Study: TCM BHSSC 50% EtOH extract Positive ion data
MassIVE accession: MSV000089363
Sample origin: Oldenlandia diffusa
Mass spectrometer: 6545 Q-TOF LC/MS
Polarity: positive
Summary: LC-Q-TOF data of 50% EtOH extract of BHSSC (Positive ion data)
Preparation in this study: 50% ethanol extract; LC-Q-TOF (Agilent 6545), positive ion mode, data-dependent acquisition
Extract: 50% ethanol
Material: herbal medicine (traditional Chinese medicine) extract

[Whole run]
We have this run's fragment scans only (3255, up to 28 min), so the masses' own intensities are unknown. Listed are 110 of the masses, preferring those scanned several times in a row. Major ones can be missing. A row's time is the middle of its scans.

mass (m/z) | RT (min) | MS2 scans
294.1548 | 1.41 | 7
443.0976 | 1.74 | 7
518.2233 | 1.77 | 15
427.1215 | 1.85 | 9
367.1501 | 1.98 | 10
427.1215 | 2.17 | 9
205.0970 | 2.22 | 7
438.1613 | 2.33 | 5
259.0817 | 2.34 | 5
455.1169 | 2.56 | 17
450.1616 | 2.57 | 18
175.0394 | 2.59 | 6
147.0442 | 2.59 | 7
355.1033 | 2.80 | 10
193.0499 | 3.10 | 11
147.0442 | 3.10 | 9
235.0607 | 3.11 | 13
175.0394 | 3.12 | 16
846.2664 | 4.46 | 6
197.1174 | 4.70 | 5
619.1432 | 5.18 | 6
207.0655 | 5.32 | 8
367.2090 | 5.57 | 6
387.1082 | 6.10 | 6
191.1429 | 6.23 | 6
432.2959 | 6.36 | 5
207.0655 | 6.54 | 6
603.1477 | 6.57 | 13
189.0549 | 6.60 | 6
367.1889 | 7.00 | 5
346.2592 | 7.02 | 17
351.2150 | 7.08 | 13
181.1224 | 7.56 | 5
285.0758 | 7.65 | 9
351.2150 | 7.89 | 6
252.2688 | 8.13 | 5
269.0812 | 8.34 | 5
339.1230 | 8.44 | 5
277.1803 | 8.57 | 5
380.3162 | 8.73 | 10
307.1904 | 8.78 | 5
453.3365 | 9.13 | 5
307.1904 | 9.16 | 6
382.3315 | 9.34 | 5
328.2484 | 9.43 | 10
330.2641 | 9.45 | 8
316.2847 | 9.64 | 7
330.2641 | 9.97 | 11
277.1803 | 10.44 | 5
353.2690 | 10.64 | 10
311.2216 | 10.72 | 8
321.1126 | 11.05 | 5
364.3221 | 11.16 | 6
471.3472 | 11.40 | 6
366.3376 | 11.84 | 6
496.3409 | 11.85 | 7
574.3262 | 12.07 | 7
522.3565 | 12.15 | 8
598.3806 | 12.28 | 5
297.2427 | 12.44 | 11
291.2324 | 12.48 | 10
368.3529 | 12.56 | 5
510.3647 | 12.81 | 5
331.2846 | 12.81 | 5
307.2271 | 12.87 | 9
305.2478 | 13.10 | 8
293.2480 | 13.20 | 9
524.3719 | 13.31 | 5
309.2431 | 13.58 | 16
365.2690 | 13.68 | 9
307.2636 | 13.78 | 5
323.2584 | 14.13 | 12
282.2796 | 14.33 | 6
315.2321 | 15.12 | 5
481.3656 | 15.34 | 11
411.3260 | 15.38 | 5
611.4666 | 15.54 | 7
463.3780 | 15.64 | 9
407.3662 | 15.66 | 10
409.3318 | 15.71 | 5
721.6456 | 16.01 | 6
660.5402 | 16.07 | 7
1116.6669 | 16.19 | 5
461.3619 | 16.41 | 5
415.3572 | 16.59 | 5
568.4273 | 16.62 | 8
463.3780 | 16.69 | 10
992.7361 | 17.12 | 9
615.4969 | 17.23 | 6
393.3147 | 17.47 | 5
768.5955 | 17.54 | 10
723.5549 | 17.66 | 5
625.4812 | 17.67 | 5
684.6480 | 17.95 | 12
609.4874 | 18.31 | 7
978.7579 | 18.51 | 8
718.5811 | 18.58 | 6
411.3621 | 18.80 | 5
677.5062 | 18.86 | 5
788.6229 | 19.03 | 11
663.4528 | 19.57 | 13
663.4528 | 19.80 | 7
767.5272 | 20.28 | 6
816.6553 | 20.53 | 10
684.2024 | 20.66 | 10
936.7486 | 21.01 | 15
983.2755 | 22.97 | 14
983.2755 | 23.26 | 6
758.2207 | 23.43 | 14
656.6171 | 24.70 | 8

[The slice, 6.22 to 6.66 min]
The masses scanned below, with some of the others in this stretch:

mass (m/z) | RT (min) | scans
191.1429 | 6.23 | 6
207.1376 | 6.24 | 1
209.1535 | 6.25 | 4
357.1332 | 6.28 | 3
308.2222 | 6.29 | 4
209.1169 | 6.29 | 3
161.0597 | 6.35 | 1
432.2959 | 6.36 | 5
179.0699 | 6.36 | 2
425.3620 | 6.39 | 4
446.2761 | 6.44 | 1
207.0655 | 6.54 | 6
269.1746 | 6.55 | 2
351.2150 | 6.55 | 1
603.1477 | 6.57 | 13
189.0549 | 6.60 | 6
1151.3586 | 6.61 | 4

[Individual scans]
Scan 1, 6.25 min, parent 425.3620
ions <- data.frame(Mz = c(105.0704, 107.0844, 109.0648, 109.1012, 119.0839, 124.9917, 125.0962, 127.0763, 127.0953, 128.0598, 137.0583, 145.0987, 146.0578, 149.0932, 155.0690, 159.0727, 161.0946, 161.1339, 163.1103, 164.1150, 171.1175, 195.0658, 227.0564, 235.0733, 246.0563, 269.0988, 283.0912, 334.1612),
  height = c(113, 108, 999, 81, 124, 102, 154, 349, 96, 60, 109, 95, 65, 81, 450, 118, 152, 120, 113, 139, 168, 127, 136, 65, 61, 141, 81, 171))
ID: [M+H]+ of C26H48O4; best candidate, uncertain: DINCH, CC(C)CCCCCCOC(=O)C1CCCCC1C(=O)OCCCCCCC(C)C.
Peak assignments: 105.0704 C8H9+; 107.0844 C8H11+; 109.0648 C7H9O+; 109.1012 C8H13+; 125.0962 C8H13O+; 137.0583 C8H9O2+; 155.0690 C8H11O3+; 161.0946 C11H13O+; 163.1103 C11H15O+
Candidates for C26H48O4 [M+H]+, with the chance of each: DINCH, CC(C)CCCCCCOC(=O)C1CCCCC1C(=O)OCCCCCCC(C)C, p=57%; dinonyl cyclohexane-1,2-dicarboxylate, CCCCCCCCCOC(=O)C1CCCCC1C(=O)OCCCCCCCCC, p=9%; 2-octadecan-5-yloxycarbonylcyclohexane-1-carboxylic acid, CCCCCCCCCCCCCC(CCCC)OC(=O)C1CCCCC1C(=O)O, p=4%; none of these, p=30%

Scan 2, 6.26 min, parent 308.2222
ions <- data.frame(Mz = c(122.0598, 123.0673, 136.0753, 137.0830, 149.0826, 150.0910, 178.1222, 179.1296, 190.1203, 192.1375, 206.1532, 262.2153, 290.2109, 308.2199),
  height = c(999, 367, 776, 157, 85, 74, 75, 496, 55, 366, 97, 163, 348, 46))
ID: Likely formula C18H29NO3 ([M+H]+, ion C18H30NO3+). Likely class: Pyridines and derivatives.
Peak assignments: 122.0598 C7H8NO+ loss of C11H22O2; 123.0673 C7H9NO+•; 136.0753 C8H10NO+ loss of C10H20O2; 137.0830 C8H11NO+•; 150.0910 C9H12NO+ loss of C9H18O2; 178.1222 C11H16NO+ loss of C7H14O2; 179.1296 C11H17NO+•; 192.1375 C12H18NO+ loss of C6H12O2; 206.1532 C13H20NO+ loss of C5H10O2; 262.2153 C17H28NO+ loss of CH2O2; 290.2109 C18H28NO2+ loss of H2O; 308.2199 C18H30NO3+ (precursor)

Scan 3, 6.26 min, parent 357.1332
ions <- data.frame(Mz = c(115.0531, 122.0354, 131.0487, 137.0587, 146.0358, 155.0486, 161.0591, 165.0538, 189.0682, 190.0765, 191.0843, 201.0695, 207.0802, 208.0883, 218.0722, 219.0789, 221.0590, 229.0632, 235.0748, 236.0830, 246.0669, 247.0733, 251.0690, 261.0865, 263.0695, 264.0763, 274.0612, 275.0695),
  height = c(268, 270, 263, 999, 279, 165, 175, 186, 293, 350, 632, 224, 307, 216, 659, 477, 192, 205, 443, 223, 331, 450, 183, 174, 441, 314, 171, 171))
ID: Likely formula C20H20O6 ([M+H]+, ion C20H21O6+).
Peak assignments: 115.0531 C9H7+; 122.0354 C7H6O2+•; 131.0487 C9H7O+; 137.0587 C8H9O2+; 146.0358 C9H6O2+•; 155.0486 C11H7O+; 161.0591 C10H9O2+ loss of C10H12O4; 165.0538 C9H9O3+ loss of C11H12O3; 189.0682 C15H9+ loss of C5H12O6; 190.0765 C15H10+•; 191.0843 C15H11+ loss of C5H10O6; 207.0802 C15H11O+ loss of C5H10O5; 208.0883 C15H12O+•; 218.0722 C16H10O+•; 219.0789 C16H11O+ loss of C4H10O5; 221.0590 C15H9O2+ loss of C5H12O4; 229.0632 C17H9O+; 235.0748 C16H11O2+ loss of C4H10O4; 236.0830 C16H12O2+•; 246.0669 C17H10O2+•; 247.0733 C17H11O2+; 251.0690 C16H11O3+ loss of C4H10O3; 263.0695 C17H11O3+; 264.0763 C17H12O3+•; 274.0612 C18H10O3+•; 275.0695 C18H11O3+
Candidates for C20H20O6 [M+H]+, with the chance of each: Balanophonin, COc1cc(C2Oc3c(OC)cc(C=CC=O)cc3C2CO)ccc1O, p=19%; COc1cc(C2Oc3c(OC)ccc(C=CC=O)c3C2CO)ccc1O, p=6%; none of these, p=75%

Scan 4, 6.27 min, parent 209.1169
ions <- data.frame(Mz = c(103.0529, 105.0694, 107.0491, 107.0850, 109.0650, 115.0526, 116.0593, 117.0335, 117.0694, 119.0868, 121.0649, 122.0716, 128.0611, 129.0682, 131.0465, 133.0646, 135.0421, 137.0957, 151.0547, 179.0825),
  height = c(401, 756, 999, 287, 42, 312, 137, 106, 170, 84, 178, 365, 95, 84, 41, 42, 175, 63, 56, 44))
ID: Likely formula C12H16O3 ([M+H]+, ion C12H17O3+).
Peak assignments: 103.0529 C8H7+ loss of C4H10O3; 105.0694 C8H9+ loss of C4H8O3; 107.0491 C7H7O+ loss of C5H10O2; 107.0850 C8H11+ loss of C4H6O3; 109.0650 C7H9O+ loss of C5H8O2; 117.0694 C9H9+ loss of C3H8O3; 121.0649 C8H9O+ loss of C4H8O2; 122.0716 C8H10O+•; 133.0646 C9H9O+ loss of C3H8O2; 137.0957 C9H13O+ loss of C3H4O2

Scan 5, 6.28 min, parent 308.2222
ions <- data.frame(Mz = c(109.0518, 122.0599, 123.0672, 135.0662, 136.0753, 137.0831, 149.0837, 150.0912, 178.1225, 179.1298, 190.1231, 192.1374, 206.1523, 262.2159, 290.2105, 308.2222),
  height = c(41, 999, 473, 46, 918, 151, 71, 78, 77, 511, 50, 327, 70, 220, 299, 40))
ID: Likely formula C18H29NO3 ([M+H]+, ion C18H30NO3+). Likely class: Pyridines and derivatives.
Peak assignments: 122.0599 C7H8NO+ loss of C11H22O2; 123.0672 C7H9NO+•; 136.0753 C8H10NO+ loss of C10H20O2; 137.0831 C8H11NO+•; 150.0912 C9H12NO+ loss of C9H18O2; 178.1225 C11H16NO+ loss of C7H14O2; 179.1298 C11H17NO+•; 192.1374 C12H18NO+ loss of C6H12O2; 206.1523 C13H20NO+ loss of C5H10O2; 262.2159 C17H28NO+ loss of CH2O2; 290.2105 C18H28NO2+ loss of H2O; 308.2222 C18H30NO3+ (precursor)

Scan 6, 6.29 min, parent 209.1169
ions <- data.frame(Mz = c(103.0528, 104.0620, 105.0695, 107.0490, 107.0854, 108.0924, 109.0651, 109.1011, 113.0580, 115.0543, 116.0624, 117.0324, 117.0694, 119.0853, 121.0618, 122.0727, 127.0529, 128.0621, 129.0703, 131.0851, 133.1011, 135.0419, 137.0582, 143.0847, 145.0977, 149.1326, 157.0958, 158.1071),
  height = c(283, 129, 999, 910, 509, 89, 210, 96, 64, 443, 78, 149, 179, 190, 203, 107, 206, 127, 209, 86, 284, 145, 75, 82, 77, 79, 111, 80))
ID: Likely formula C12H16O3 ([M+H]+, ion C12H17O3+).
Peak assignments: 104.0620 C8H8+•; 105.0695 C8H9+ loss of C4H8O3; 107.0490 C7H7O+ loss of C5H10O2; 107.0854 C8H11+ loss of C4H6O3; 109.0651 C7H9O+ loss of C5H8O2; 109.1011 C8H13+ loss of C4H4O3; 115.0543 C9H7+; 117.0694 C9H9+ loss of C3H8O3; 119.0853 C9H11+ loss of C3H6O3; 122.0727 C8H10O+•; 127.0529 C10H7+; 128.0621 C10H8+•; 129.0703 C10H9+; 131.0851 C10H11+ loss of C2H6O3; 143.0847 C11H11+

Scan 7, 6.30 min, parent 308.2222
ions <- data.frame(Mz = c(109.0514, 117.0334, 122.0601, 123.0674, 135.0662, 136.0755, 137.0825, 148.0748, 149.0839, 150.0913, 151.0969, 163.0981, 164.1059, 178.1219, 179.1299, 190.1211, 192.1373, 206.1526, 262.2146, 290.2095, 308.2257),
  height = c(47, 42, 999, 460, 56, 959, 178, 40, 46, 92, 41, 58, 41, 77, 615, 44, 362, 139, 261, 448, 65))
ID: Likely formula C18H29NO3 ([M+H]+, ion C18H30NO3+). Likely class: Pyridines and derivatives.
Peak assignments: 117.0334 C8H5O+; 122.0601 C7H8NO+ loss of C11H22O2; 123.0674 C7H9NO+•; 136.0755 C8H10NO+ loss of C10H20O2; 137.0825 C8H11NO+•; 148.0748 C9H10NO+ loss of C9H20O2; 150.0913 C9H12NO+ loss of C9H18O2; 164.1059 C10H14NO+ loss of C8H16O2; 178.1219 C11H16NO+ loss of C7H14O2; 179.1299 C11H17NO+•; 190.1211 C12H16NO+ loss of C6H14O2; 192.1373 C12H18NO+ loss of C6H12O2; 206.1526 C13H20NO+ loss of C5H10O2; 262.2146 C17H28NO+ loss of CH2O2; 290.2095 C18H28NO2+ loss of H2O

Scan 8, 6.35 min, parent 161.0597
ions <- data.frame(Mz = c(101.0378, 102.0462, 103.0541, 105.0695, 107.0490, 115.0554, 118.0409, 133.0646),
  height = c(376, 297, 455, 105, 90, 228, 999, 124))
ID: Composition C10H9O2+; not identified further.
Peak assignments: 101.0378 C8H5+ loss of C2H4O2; 102.0462 C8H6+•; 103.0541 C8H7+ loss of C2H2O2; 105.0695 C8H9+ loss of C2O2; 107.0490 C7H7O+ loss of C3H2O; 118.0409 C8H6O+•; 133.0646 C9H9O+ loss of CO

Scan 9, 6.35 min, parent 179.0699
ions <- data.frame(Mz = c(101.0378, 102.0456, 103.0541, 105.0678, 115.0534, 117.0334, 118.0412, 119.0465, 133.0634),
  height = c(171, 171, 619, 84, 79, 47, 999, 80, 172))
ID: Composition C10H11O3+; not identified further.
Peak assignments: 101.0378 C8H5+ loss of C2H6O3; 102.0456 C8H6+•; 103.0541 C8H7+ loss of C2H4O3; 115.0534 C9H7+ loss of CH2O2 + H2O; 117.0334 C8H5O+ loss of C2H6O2; 118.0412 C8H6O+•; 133.0634 C9H9O+ loss of CH2O2

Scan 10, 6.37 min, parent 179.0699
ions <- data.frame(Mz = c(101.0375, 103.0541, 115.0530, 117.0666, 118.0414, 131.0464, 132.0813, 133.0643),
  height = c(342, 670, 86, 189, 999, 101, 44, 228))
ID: Composition C10H11O3+; not identified further.
Peak assignments: 101.0375 C8H5+ loss of C2H6O3; 103.0541 C8H7+ loss of C2H4O3; 115.0530 C9H7+ loss of CH2O2 + H2O; 118.0414 C8H6O+•; 133.0643 C9H9O+ loss of CH2O2

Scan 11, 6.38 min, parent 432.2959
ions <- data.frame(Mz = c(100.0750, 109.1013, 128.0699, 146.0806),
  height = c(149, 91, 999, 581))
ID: Ion formula probably C22H42NO7+.
Peak assignments: 100.0750 C5H10NO+; 109.1013 C8H13+; 128.0699 C6H10NO2+; 146.0806 C6H12NO3+

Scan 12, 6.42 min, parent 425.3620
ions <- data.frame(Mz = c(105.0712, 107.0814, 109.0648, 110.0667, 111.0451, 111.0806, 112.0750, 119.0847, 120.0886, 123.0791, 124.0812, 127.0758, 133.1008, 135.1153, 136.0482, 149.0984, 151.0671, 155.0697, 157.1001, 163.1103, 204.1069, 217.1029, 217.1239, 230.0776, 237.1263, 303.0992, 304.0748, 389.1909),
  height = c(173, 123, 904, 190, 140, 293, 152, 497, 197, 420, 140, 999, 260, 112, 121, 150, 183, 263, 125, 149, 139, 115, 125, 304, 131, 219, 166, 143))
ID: [M+H]+ of C26H48O4; best candidate, uncertain: DINCH, CC(C)CCCCCCOC(=O)C1CCCCC1C(=O)OCCCCCCC(C)C. This scan alone may not settle the call.
Peak assignments: 109.0648 C7H9O+; 111.0806 C7H11O+; 119.0847 C9H11+; 123.0791 C8H11O+; 127.0758 C7H11O2+; 155.0697 C8H11O3+; 157.1001 C12H13+; 163.1103 C11H15O+
Candidates for C26H48O4 [M+H]+, with the chance of each: DINCH, CC(C)CCCCCCOC(=O)C1CCCCC1C(=O)OCCCCCCC(C)C, p=53%; none of these, p=47%

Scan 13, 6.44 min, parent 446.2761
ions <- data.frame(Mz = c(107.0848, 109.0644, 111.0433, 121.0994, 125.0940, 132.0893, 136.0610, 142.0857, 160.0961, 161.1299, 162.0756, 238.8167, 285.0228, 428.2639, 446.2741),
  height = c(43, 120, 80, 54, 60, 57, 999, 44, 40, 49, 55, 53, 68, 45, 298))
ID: No formula scored well. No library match.

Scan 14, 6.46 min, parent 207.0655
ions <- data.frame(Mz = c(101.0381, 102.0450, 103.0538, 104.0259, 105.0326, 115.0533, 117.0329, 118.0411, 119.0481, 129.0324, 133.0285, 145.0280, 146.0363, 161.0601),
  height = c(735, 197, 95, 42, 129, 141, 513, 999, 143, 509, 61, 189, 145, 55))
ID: Composition C11H11O4+; not identified further.
Peak assignments: 101.0381 C8H5+ loss of C3H6O4; 103.0538 C8H7+ loss of C3H4O4; 105.0326 C7H5O+ loss of C4H6O3; 115.0533 C9H7+ loss of C2H4O4; 117.0329 C8H5O+ loss of C3H6O3; 118.0411 C8H6O+•; 119.0481 C8H7O+ loss of C3H4O3; 129.0324 C9H5O+ loss of C2H6O3; 133.0285 C8H5O2+ loss of C3H6O2; 145.0280 C9H5O2+ loss of C2H6O2; 146.0363 C9H6O2+•; 161.0601 C10H9O2+ loss of CH2O2

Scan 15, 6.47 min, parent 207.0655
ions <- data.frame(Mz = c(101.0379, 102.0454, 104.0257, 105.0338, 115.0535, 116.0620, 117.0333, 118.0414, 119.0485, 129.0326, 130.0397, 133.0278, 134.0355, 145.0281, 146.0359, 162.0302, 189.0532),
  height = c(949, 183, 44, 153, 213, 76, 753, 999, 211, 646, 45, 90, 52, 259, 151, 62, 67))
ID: Composition C11H11O4+; not identified further.
Peak assignments: 101.0379 C8H5+ loss of C3H6O4; 102.0454 C8H6+•; 105.0338 C7H5O+ loss of C4H6O3; 115.0535 C9H7+ loss of C2H4O4; 117.0333 C8H5O+ loss of C3H6O3; 118.0414 C8H6O+•; 119.0485 C8H7O+ loss of C3H4O3; 129.0326 C9H5O+ loss of C2H6O3; 133.0278 C8H5O2+ loss of C3H6O2; 145.0281 C9H5O2+ loss of C2H6O2; 146.0359 C9H6O2+•; 189.0532 C11H9O3+ loss of H2O

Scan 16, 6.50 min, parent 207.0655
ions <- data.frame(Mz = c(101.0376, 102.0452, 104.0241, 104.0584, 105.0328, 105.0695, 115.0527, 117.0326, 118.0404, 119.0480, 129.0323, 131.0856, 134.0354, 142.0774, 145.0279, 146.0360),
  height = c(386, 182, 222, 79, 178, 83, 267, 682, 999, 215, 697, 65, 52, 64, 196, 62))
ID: Composition C11H11O4+; not identified further.
Peak assignments: 101.0376 C8H5+ loss of C3H6O4; 102.0452 C8H6+•; 105.0328 C7H5O+ loss of C4H6O3; 105.0695 C8H9+ loss of C3H2O4; 117.0326 C8H5O+ loss of C3H6O3; 118.0404 C8H6O+•; 119.0480 C8H7O+ loss of C3H4O3; 129.0323 C9H5O+ loss of C2H6O3; 145.0279 C9H5O2+ loss of C2H6O2

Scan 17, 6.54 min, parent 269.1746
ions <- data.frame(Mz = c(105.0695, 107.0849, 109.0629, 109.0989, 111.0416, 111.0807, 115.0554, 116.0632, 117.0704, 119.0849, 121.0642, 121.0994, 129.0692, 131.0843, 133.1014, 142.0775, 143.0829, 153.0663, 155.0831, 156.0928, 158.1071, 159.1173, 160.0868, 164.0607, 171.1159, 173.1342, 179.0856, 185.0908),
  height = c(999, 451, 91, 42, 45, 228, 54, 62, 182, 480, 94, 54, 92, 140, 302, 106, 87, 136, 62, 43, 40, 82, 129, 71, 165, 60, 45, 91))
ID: Composition C15H25O4+; not identified further.
Peak assignments: 105.0695 C8H9+ loss of C7H16O4; 107.0849 C8H11+ loss of C7H14O4; 111.0807 C7H11O+ loss of C8H14O3; 117.0704 C9H9+; 119.0849 C9H11+ loss of C6H14O4; 121.0642 C8H9O+ loss of C7H16O3; 129.0692 C10H9+; 131.0843 C10H11+; 142.0775 C11H10+•; 171.1159 C13H15+

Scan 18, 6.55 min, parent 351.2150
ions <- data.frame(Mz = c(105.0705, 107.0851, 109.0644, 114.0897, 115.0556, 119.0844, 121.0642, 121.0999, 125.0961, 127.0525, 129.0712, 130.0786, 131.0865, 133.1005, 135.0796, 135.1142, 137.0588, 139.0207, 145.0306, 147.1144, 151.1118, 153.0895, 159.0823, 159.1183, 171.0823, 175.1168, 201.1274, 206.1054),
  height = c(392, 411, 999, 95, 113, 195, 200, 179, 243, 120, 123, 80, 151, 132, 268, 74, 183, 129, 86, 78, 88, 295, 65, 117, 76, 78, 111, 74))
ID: Ion formula probably C20H31O5+.
Peak assignments: 105.0705 C8H9+; 107.0851 C8H11+; 109.0644 C7H9O+; 119.0844 C9H11+; 121.0642 C8H9O+; 125.0961 C8H13O+; 135.0796 C9H11O+; 137.0588 C8H9O2+; 151.1118 C10H15O+; 153.0895 C9H13O2+ loss of C11H18O3; 201.1274 C14H17O+ loss of C6H14O4

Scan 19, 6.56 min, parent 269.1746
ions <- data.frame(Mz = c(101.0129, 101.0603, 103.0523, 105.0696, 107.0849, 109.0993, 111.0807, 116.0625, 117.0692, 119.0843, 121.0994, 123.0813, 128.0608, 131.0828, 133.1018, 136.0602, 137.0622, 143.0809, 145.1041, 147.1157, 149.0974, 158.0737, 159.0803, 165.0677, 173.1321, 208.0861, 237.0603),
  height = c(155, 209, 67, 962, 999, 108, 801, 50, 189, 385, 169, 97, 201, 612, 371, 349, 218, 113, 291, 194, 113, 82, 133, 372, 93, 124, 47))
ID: Composition C15H25O4+; not identified further.
Peak assignments: 101.0603 C5H9O2+ loss of C10H16O2; 105.0696 C8H9+ loss of C7H16O4; 107.0849 C8H11+ loss of C7H14O4; 111.0807 C7H11O+ loss of C8H14O3; 117.0692 C9H9+; 119.0843 C9H11+ loss of C6H14O4; 128.0608 C10H8+•; 147.1157 C11H15+ loss of C4H10O4; 173.1321 C13H17+

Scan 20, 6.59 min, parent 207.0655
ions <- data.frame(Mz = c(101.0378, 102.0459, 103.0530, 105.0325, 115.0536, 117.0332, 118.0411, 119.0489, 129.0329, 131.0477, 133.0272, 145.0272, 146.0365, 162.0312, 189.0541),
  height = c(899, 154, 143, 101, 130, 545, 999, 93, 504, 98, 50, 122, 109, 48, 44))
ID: Composition C11H11O4+; not identified further.
Peak assignments: 101.0378 C8H5+ loss of C3H6O4; 102.0459 C8H6+•; 103.0530 C8H7+ loss of C3H4O4; 105.0325 C7H5O+ loss of C4H6O3; 115.0536 C9H7+ loss of C2H4O4; 117.0332 C8H5O+ loss of C3H6O3; 118.0411 C8H6O+•; 119.0489 C8H7O+ loss of C3H4O3; 129.0329 C9H5O+ loss of C2H6O3; 131.0477 C9H7O+ loss of C2H4O3; 133.0272 C8H5O2+ loss of C3H6O2; 145.0272 C9H5O2+ loss of C2H6O2; 146.0365 C9H6O2+•; 189.0541 C11H9O3+ loss of H2O

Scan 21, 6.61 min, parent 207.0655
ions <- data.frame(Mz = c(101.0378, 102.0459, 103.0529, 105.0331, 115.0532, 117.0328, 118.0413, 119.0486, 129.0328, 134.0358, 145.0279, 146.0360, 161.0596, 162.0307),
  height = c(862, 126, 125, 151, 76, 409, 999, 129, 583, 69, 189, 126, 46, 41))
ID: Composition C11H11O4+; not identified further.
Peak assignments: 101.0378 C8H5+ loss of C3H6O4; 102.0459 C8H6+•; 103.0529 C8H7+ loss of C3H4O4; 105.0331 C7H5O+ loss of C4H6O3; 115.0532 C9H7+ loss of C2H4O4; 117.0328 C8H5O+ loss of C3H6O3; 118.0413 C8H6O+•; 119.0486 C8H7O+ loss of C3H4O3; 129.0328 C9H5O+ loss of C2H6O3; 145.0279 C9H5O2+ loss of C2H6O2; 146.0360 C9H6O2+•; 161.0596 C10H9O2+ loss of CH2O2

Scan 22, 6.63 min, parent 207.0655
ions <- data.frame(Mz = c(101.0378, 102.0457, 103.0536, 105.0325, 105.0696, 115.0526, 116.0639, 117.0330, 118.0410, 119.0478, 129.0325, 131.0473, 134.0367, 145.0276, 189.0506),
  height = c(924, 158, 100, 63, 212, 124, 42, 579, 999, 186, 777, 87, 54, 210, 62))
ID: Composition C11H11O4+; not identified further.
Peak assignments: 101.0378 C8H5+ loss of C3H6O4; 102.0457 C8H6+•; 103.0536 C8H7+ loss of C3H4O4; 105.0325 C7H5O+ loss of C4H6O3; 105.0696 C8H9+ loss of C3H2O4; 117.0330 C8H5O+ loss of C3H6O3; 118.0410 C8H6O+•; 119.0478 C8H7O+ loss of C3H4O3; 129.0325 C9H5O+ loss of C2H6O3; 145.0276 C9H5O2+ loss of C2H6O2

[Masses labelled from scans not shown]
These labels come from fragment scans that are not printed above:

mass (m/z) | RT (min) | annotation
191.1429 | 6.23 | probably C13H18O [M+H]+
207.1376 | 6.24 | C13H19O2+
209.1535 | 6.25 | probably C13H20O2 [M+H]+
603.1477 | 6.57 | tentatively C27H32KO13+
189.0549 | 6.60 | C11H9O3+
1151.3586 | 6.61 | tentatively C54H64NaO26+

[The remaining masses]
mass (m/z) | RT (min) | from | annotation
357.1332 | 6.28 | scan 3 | probably C20H20O6 [M+H]+
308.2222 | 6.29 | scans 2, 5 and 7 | probably C18H29NO3 [M+H]+
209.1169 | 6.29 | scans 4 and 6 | probably C12H16O3 [M+H]+
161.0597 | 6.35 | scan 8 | C10H9O2+
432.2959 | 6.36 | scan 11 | tentatively C22H42NO7+
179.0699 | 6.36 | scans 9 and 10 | C10H11O3+
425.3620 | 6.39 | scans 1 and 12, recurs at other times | tentatively DINCH, C26H48O4 [M+H]+, usually a lab contaminant (perhaps background, or a peak's tail)
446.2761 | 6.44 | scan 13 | unknown
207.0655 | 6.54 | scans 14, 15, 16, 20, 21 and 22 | C11H11O4+
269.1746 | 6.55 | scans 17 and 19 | C15H25O4+
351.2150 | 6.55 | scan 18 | tentatively C20H31O5+